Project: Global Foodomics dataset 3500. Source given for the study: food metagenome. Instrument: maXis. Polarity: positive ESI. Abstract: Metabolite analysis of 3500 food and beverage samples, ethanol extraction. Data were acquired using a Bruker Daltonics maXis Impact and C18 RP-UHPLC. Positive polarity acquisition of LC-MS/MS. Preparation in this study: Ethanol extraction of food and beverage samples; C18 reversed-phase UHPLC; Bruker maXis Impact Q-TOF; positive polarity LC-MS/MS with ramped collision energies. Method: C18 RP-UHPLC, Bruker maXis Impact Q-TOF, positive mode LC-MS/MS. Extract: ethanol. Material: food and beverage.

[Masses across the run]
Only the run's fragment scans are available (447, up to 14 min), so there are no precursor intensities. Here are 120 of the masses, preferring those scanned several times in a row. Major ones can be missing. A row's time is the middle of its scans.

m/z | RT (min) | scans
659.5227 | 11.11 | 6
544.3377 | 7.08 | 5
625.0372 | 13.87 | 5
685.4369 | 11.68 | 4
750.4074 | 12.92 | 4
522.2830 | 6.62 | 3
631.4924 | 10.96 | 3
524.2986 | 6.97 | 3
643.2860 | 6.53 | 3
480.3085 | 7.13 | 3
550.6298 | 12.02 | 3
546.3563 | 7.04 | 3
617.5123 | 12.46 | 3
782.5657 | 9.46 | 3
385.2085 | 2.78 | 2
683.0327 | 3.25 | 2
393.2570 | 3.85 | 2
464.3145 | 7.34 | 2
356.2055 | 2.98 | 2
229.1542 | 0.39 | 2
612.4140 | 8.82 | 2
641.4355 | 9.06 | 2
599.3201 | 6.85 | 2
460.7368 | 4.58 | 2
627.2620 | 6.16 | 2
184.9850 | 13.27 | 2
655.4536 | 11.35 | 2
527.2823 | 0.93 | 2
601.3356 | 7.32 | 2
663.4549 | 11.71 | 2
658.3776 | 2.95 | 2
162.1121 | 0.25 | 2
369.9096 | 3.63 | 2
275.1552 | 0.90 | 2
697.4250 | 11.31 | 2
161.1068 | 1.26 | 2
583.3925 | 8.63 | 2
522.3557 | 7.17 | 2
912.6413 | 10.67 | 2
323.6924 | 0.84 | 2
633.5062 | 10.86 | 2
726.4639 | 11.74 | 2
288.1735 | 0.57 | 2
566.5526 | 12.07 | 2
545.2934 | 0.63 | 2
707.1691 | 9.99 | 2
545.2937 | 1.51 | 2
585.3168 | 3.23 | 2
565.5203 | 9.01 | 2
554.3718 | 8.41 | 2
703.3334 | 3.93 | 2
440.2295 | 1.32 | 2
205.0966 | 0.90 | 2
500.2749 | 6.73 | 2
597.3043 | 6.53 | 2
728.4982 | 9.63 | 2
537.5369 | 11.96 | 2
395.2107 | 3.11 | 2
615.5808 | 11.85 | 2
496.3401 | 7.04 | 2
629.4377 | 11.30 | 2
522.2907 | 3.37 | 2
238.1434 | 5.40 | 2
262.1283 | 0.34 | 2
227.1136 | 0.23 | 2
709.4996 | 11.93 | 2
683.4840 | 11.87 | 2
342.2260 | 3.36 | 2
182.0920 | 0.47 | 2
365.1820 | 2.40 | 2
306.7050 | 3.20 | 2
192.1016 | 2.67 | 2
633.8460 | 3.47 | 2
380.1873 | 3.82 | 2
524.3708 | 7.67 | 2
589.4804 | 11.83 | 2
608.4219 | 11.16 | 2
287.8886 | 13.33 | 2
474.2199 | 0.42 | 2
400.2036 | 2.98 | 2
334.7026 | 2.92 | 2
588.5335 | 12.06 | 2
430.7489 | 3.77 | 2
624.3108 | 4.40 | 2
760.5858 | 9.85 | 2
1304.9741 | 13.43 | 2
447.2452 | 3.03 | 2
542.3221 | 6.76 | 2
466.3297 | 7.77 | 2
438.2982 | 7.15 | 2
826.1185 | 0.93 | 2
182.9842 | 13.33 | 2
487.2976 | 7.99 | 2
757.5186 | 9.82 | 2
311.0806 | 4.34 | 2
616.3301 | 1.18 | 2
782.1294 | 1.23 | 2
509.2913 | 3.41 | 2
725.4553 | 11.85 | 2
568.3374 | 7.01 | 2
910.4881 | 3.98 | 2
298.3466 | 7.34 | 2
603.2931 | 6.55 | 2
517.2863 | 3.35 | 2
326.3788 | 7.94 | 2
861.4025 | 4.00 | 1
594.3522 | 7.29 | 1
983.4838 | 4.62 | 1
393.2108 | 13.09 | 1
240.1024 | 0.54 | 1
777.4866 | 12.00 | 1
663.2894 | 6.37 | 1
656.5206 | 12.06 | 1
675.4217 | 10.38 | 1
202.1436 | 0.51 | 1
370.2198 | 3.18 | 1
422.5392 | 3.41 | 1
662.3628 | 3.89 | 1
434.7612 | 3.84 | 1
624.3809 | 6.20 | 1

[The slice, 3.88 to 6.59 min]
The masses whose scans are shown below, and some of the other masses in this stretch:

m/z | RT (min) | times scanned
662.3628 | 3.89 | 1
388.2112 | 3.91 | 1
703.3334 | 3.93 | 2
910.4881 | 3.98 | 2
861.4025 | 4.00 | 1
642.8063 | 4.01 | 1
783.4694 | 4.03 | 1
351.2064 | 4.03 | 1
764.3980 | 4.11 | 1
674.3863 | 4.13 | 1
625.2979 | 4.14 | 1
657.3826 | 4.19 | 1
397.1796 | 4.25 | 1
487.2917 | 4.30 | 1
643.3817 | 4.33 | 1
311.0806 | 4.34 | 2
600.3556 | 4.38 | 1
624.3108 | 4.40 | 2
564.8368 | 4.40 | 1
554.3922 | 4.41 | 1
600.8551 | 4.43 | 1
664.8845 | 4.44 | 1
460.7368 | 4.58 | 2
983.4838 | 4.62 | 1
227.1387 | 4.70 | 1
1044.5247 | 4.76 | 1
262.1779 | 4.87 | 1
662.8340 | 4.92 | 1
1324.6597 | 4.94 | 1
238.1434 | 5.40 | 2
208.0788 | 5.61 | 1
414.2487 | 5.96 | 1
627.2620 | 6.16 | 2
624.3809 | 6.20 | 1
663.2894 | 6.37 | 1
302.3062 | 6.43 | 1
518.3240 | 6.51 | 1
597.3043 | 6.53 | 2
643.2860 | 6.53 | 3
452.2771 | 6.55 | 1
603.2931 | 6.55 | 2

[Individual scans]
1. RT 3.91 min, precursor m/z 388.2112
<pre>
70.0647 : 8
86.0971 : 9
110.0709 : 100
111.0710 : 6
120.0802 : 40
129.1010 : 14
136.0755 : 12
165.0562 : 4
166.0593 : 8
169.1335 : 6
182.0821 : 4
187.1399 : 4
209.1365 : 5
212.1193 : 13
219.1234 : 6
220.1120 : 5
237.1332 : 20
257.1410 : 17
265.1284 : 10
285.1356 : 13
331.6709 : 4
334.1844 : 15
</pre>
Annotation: Small ions: 169.1335 C9H17N2O+, 136.0755 C8H10NO+, 120.0802 C8H10N+, 110.0709 C5H8N3+, 70.0647 C4H8N+. Often a marker: 120.0802 (phenylalanine immonium), 110.0709 (histidine immonium); isomers are possible.

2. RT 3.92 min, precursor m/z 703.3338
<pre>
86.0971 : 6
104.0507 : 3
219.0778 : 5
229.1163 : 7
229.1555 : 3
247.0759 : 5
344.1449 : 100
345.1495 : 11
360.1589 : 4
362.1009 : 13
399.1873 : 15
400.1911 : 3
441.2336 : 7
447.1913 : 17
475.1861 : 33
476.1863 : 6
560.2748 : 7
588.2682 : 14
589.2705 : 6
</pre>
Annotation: Ion C30H51N6O11S+, likely [M+H]+ of C30H50N6O11S; structure open. Confidence 0.81.
Peak assignments: m/z 86.0971 C5H12N+; m/z 476.1863 C19H30N3O11+; m/z 588.2682 C25H42N5O9S+

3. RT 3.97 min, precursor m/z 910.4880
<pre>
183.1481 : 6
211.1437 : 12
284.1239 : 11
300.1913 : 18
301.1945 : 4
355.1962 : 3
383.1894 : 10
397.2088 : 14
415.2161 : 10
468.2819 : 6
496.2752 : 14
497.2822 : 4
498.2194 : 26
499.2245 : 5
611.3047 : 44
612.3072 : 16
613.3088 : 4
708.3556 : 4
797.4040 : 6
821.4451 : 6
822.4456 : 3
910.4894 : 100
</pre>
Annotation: Best ion formula, uncertain: C41H68N9O14+. Confidence 0.65.
Peak assignments: m/z 183.1481 C10H19N2O+; m/z 211.1437 C11H19N2O2+; m/z 821.4451 C34H63N9O14+•; m/z 910.4894 C41H68N9O14+ (precursor)

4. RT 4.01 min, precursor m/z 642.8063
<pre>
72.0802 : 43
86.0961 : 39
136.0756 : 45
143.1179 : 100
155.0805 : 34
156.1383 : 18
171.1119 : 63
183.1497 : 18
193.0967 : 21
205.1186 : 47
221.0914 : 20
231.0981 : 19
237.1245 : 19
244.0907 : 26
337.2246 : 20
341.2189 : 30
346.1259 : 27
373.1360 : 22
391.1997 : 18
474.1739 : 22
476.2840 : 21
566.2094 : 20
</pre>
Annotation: Small ions: 156.1383 C9H18NO+, 143.1179 C7H15N2O+, 136.0756 C8H10NO+, 86.0961 C5H12N+, 72.0802 C4H10N+. Often a marker: 136.0756 (tyrosine immonium), 86.0961 (leucine or isoleucine immonium); isomers are possible.

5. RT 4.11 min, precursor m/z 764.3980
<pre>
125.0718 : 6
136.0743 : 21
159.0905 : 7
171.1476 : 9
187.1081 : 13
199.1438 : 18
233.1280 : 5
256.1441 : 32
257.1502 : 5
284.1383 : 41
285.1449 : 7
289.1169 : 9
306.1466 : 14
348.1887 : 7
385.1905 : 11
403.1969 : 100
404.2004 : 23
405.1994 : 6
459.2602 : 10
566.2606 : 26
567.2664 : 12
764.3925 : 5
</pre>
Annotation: [M+H]+ of C39H53N7O9; probably CC(C)C(N)C(=O)NC(C(=O)NC(Cc1ccc(O)cc1)C(=O)N1CCCC1C(=O)NC(Cc1c[nH]c2ccccc12)C(=O)NC(C(=O)O)C(C)O)C(C)C or a near isomer. Confidence 0.73. Class: Polypeptides.
Peak assignments: m/z 136.0743 C8H10NO+; m/z 159.0905 C10H11N2+; m/z 199.1438 C10H19N2O2+; m/z 233.1280 C13H17N2O2+; m/z 256.1441 C15H18N3O+; m/z 284.1383 C16H18N3O2+; m/z 289.1169 C15H17N2O4+; m/z 566.2606 C29H36N5O7+; m/z 764.3925 C39H54N7O9+ (precursor)

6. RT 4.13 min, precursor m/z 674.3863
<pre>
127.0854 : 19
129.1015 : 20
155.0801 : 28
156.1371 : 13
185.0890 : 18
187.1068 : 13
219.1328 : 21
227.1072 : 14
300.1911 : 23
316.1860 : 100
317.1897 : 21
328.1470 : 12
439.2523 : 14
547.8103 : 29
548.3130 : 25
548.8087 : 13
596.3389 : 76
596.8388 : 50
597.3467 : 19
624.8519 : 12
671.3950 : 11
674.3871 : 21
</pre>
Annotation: Ion C35H57NNaO10+, likely [M+Na]+ of C35H57NO10; structure open. Confidence 0.83. Class: Steroids and steroid derivatives. This ion alone may not settle the call.
Peak assignments: m/z 156.1371 C9H18NO+; m/z 300.1911 C17H27NNaO2+; m/z 316.1860 C17H27NNaO3+; m/z 439.2523 C20H39O10+; m/z 548.3130 C34H44O6+•; m/z 596.3389 C29H51NNaO10+ (C6H6 lost); m/z 674.3871 C35H57NNaO10+ (precursor)

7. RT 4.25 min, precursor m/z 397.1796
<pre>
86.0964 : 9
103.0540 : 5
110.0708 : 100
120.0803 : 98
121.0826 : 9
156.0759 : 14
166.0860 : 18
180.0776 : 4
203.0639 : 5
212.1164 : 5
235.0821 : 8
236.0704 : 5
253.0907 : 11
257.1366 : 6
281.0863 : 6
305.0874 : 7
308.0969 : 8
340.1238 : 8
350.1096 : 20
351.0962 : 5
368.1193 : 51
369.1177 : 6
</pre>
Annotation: Small ions: 156.0759 C6H10N3O2+, 120.0803 C8H10N+, 110.0708 C5H8N3+, 103.0540 C8H7+, 86.0964 C5H12N+. Often a marker: 120.0803 (phenylalanine immonium), 110.0708 (histidine immonium); isomers are possible.

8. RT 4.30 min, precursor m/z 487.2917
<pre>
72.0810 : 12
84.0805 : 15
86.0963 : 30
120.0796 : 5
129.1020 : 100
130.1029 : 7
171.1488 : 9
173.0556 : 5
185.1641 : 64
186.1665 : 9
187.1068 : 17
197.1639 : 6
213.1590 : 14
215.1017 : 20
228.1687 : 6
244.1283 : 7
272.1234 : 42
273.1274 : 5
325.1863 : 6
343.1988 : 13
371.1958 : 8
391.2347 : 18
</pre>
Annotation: Small ions: 171.1488 C9H19N2O+, 129.1020 C6H13N2O+, 120.0796 C8H10N+, 86.0963 C5H12N+, 84.0805 C5H10N+, 72.0810 C4H10N+. Often a marker: 86.0963 (leucine or isoleucine immonium); isomers are possible. Ranked ion formulas (unconfirmed): C26H39N4O5+ 0.12.

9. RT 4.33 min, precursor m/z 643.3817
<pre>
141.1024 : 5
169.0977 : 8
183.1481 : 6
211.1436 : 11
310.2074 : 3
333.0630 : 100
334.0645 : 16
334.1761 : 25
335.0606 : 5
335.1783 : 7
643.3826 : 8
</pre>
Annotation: Best ion formula, uncertain: C33H51N6O7+.

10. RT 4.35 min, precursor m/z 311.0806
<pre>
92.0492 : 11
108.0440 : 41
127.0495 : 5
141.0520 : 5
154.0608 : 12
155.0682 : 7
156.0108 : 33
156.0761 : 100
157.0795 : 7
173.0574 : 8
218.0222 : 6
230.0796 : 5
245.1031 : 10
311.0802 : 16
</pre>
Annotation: [M+H]+ of C12H14N4O4S, probably Sulfadimethoxine, COc1cc(NS(=O)(=O)c2ccc(N)cc2)nc(OC)n1. Confidence 0.79. Class: Benzene and substituted derivatives.
Peak assignments: m/z 92.0492 C6H6N+; m/z 108.0440 C6H6NO+; m/z 127.0495 C5H7N2O2+; m/z 154.0608 C6H8N3O2+; m/z 156.0108 C6H6NO2S+; m/z 156.0761 C6H10N3O2+; m/z 218.0222 C6H8N3O4S+ (C6H7N lost); m/z 245.1031 C12H13N4O2+ (H2O2S lost); m/z 311.0802 C12H15N4O4S+ (precursor)
Candidates for C12H14N4O4S [M+H]+, with the chance of each: Sulfadimethoxine, COc1cc(NS(=O)(=O)c2ccc(N)cc2)nc(OC)n1 0.79; sulphamoprine, COc1cc(OC)nc(NS(=O)(=O)c2ccc(N)cc2)n1 0.09; Sulfadoxine, COc1ncnc(NS(=O)(=O)c2ccc(N)cc2)c1OC 0.05; something else 0.07

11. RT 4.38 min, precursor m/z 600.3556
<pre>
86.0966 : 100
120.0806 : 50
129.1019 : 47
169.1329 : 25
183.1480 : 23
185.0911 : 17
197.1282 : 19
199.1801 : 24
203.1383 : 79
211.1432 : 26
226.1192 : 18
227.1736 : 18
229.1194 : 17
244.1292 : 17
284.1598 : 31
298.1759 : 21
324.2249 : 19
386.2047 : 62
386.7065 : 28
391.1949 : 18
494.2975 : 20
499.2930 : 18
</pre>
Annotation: Small ions: 129.1019 C6H13N2O+, 120.0806 C8H10N+, 86.0966 C5H12N+. Often a marker: 120.0806 (phenylalanine immonium), 86.0966 (leucine or isoleucine immonium); isomers are possible.

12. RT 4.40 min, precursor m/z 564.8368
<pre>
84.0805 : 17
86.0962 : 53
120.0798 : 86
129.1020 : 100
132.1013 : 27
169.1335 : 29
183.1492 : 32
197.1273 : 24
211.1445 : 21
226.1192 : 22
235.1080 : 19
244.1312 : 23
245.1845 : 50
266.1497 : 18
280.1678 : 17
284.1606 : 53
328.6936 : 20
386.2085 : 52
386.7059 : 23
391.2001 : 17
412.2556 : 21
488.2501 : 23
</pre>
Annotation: Small ions: 169.1335 C9H17N2O+, 129.1020 C6H13N2O+, 120.0798 C8H10N+, 86.0962 C5H12N+, 84.0805 C5H10N+. Often a marker: 120.0798 (phenylalanine immonium), 86.0962 (leucine or isoleucine immonium), 84.0805 (lysine or pipecolate immonium); isomers are possible.

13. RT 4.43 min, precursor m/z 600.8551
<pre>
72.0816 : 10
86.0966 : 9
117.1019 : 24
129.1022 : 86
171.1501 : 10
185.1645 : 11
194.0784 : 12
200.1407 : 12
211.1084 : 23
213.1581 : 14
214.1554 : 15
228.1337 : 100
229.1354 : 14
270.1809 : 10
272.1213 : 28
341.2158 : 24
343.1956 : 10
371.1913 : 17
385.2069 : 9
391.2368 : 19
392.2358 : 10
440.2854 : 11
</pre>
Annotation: Small ions: 129.1022 C6H13N2O+, 117.1019 C5H13N2O+, 86.0966 C5H12N+.

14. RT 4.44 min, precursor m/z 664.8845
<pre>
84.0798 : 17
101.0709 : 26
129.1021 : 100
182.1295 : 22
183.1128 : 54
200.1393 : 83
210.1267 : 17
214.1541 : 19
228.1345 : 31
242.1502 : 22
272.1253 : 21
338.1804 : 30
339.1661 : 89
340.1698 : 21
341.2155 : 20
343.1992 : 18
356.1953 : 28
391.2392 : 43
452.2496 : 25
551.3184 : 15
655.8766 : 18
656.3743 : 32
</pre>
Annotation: Small ions: 129.1021 C6H13N2O+, 101.0709 C4H9N2O+, 84.0798 C5H10N+. Often a marker: 84.0798 (lysine or pipecolate immonium); isomers are possible.

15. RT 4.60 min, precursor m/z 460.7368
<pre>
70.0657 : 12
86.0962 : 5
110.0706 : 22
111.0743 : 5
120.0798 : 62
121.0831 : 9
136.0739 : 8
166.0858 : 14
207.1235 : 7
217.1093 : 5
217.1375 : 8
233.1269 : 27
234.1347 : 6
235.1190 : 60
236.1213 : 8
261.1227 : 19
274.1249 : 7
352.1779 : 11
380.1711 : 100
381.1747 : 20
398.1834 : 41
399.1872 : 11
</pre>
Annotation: Small ions: 120.0798 C8H10N+, 110.0706 C5H8N3+, 70.0657 C4H8N+. Often a marker: 120.0798 (phenylalanine immonium), 110.0706 (histidine immonium); isomers are possible.

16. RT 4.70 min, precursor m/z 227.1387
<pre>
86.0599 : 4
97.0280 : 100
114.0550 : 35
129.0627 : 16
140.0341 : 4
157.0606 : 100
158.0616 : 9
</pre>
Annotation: [M+H]+ of C11H18N2O3; best candidate, uncertain: pentobarbital, CCCC(C)C1(CC)C(=O)NC(=O)NC1=O. Confidence 0.58. Class: Azolidines.
Peak assignments: m/z 97.0280 C5H5O2+; m/z 114.0550 C5H8NO2+; m/z 157.0606 C6H9N2O3+ (C5H10 lost)
Candidates for C11H18N2O3 [M+H]+, with the chance of each: pentobarbital, CCCC(C)C1(CC)C(=O)NC(=O)NC1=O 0.58; 5-ethyl-5-pentan-3-yl-1,3-diazinane-2,4,6-trione, CCC(CC)C1(CC)C(=O)NC(=O)NC1=O 0.06; Amobarbital, CCC1(CCC(C)C)C(=O)N=C(O)NC1=O 0.06; 5-ethyl-1-pentan-2-yl-1,3-diazinane-2,4,6-trione, CCCC(C)N1C(=O)NC(=O)C(CC)C1=O 0.05; something else 0.25

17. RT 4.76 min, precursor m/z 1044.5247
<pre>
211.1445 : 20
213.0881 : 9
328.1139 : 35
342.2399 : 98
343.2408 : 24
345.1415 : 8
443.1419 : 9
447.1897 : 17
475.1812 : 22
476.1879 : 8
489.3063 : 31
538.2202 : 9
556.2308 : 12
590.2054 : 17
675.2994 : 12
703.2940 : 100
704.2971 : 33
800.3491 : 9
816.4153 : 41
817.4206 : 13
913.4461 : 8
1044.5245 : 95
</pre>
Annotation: Best ion formula, uncertain: C49H74N9O16+. Confidence 0.69.
Peak assignments: m/z 213.0881 C10H9N6+; m/z 1044.5245 C49H74N9O16+ (precursor)

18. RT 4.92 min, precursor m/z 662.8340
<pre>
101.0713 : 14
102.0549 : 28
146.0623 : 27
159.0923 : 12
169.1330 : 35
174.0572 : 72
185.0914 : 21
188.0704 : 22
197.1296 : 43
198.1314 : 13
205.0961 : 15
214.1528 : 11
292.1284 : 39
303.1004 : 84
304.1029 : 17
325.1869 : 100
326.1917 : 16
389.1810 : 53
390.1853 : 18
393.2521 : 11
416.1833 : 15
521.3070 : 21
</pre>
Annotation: Small ions: 169.1330 C9H17N2O+, 102.0549 C4H8NO2+, 101.0713 C4H9N2O+.

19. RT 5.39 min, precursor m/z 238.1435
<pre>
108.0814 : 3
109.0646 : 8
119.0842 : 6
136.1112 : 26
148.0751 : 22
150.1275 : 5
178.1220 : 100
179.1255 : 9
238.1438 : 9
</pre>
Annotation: Ion C13H20NO3+, likely [M+H]+ of C13H19NO3; structure open. Confidence 0.86.
Peak assignments: m/z 109.0646 C7H9O+; m/z 119.0842 C9H11+; m/z 136.1112 C9H14N+; m/z 148.0751 C9H10NO+ (C4H10O2 lost); m/z 150.1275 C10H16N+ (C3H4O3 lost); m/z 178.1220 C11H16NO+ (C2H4O2 lost); m/z 238.1438 C13H20NO3+ (precursor)

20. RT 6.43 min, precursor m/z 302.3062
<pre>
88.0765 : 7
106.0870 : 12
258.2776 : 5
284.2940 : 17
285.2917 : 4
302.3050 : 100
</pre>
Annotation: Composition C18H40NO2+; not identified further. This scan alone may not settle the call.

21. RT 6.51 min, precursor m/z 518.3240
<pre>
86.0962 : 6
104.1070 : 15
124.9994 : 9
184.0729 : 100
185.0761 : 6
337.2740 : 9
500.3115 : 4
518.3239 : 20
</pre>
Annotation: Ion C26H49NO7P+, likely [M+H]+ of C26H48NO7P; structure open. Confidence 0.87. Class: Glycerophospholipids.
Peak assignments: m/z 86.0962 C5H12N+; m/z 104.1070 C5H14NO+; m/z 124.9994 C2H6O4P+; m/z 184.0729 C5H15NO4P+; m/z 337.2740 C21H37O3+; m/z 518.3239 C26H49NO7P+ (precursor)

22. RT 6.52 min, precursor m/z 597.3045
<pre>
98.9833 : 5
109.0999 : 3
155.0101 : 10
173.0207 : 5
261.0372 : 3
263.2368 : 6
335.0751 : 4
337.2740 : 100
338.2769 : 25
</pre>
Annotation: A weak lead: LPI 18:2, C27H49O12P, [M+H]+. Confidence 0.67.
Peak assignments: m/z 98.9833 H4O4P+; m/z 155.0101 C3H8O5P+; m/z 173.0207 C3H10O6P+; m/z 263.2368 C18H31O+; m/z 337.2740 C21H37O3+

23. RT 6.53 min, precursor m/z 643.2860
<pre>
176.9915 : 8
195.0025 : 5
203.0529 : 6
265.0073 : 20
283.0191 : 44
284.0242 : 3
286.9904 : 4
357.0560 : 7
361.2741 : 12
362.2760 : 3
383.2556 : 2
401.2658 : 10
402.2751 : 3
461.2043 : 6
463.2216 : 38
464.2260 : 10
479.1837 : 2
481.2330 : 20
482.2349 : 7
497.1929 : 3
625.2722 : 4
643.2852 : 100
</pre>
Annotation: A weak lead: LPI 20:4, C29H49O12P, [M+Na]+. Confidence 0.56.
Peak assignments: m/z 176.9915 C3H7NaO5P+; m/z 195.0025 C3H9NaO6P+; m/z 203.0529 C6H12NaO6+; m/z 265.0073 C6H11NaO8P+; m/z 286.9904 C8H9NaO8P+; m/z 361.2741 C23H37O3+; m/z 461.2043 C23H35NaO6P+; m/z 463.2216 C23H37NaO6P+; m/z 625.2722 C29H47NaO11P+ (H2O lost); m/z 643.2852 C29H49NaO12P+ (precursor)

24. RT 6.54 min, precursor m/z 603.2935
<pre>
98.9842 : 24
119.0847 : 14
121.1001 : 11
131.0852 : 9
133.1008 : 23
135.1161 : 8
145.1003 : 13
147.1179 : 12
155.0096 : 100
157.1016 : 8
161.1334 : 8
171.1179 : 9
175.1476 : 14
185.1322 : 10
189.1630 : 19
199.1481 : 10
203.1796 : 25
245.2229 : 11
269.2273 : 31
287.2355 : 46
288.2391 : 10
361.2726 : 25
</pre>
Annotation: Best ion formula, uncertain: C29H48O11P+. Confidence 0.69.
Peak assignments: m/z 98.9842 H4O4P+; m/z 119.0847 C9H11+; m/z 121.1001 C9H13+; m/z 131.0852 C10H11+; m/z 133.1008 C10H13+; m/z 135.1161 C10H15+; m/z 145.1003 C11H13+; m/z 155.0096 C3H8O5P+; m/z 157.1016 C12H13+; m/z 175.1476 C13H19+; m/z 185.1322 C14H17+; m/z 189.1630 C14H21+; m/z 199.1481 C15H19+; m/z 203.1796 C15H23+; m/z 287.2355 C20H31O+; m/z 361.2726 C23H37O3+

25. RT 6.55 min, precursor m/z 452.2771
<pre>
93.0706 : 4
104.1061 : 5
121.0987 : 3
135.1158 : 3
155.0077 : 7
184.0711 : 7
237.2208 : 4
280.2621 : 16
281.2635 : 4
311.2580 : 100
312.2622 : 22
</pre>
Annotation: Composition C21H43NO7P+; not identified further. Confidence 1.00. Class: Glycerophospholipids.
Peak assignments: m/z 104.1061 C5H14NO+; m/z 237.2208 C16H29O+; m/z 280.2621 C18H34NO+; m/z 311.2580 C19H35O3+

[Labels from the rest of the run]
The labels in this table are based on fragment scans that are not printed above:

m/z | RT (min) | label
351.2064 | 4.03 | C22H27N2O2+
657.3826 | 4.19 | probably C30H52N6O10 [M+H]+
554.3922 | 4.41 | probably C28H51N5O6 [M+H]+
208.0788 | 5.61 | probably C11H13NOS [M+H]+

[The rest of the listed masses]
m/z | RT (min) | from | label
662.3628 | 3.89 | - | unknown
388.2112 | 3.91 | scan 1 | unknown
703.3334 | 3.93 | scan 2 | probably C30H50N6O11S [M+H]+
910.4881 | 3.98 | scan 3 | tentatively C41H68N9O14+
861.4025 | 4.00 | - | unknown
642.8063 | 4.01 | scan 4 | unknown
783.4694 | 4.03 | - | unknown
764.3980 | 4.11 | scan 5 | likely CC(C)C(N)C(=O)NC(C(=O)NC(Cc1ccc(O)cc1)C(=O)N1CCCC1C(=O)NC(Cc1c[nH]c2ccccc12)C(=O)NC(C(=O)O)C(C)O)C(C)C or an isomer, C39H53N7O9 [M+H]+
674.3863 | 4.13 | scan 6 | probably C35H57NO10 [M+Na]+
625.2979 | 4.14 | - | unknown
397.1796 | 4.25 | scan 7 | unknown
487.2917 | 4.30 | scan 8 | unknown
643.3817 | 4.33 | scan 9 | tentatively C33H51N6O7+
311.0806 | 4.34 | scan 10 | likely Sulfadimethoxine, C12H14N4O4S [M+H]+, often an added standard
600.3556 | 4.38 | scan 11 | unknown
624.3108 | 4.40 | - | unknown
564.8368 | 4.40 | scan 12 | unknown
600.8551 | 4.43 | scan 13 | unknown
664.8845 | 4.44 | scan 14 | unknown
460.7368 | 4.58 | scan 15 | unknown
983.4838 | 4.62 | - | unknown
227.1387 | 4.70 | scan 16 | tentatively pentobarbital, C11H18N2O3 [M+H]+
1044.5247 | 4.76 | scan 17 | tentatively C49H74N9O16+
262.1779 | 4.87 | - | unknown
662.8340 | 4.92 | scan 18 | unknown
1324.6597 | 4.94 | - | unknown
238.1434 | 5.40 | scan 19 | probably C13H19NO3 [M+H]+
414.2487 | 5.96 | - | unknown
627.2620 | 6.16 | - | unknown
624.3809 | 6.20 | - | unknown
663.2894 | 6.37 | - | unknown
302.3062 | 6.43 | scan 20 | probably C18H40NO2+
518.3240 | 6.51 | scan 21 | probably C26H48NO7P [M+H]+
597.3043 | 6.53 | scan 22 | tentatively LPI 18:2, C27H49O12P [M+H]+
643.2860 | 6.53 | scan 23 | tentatively LPI 20:4, C29H49O12P [M+Na]+
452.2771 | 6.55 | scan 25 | C21H43NO7P+
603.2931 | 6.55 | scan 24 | tentatively C29H48O11P+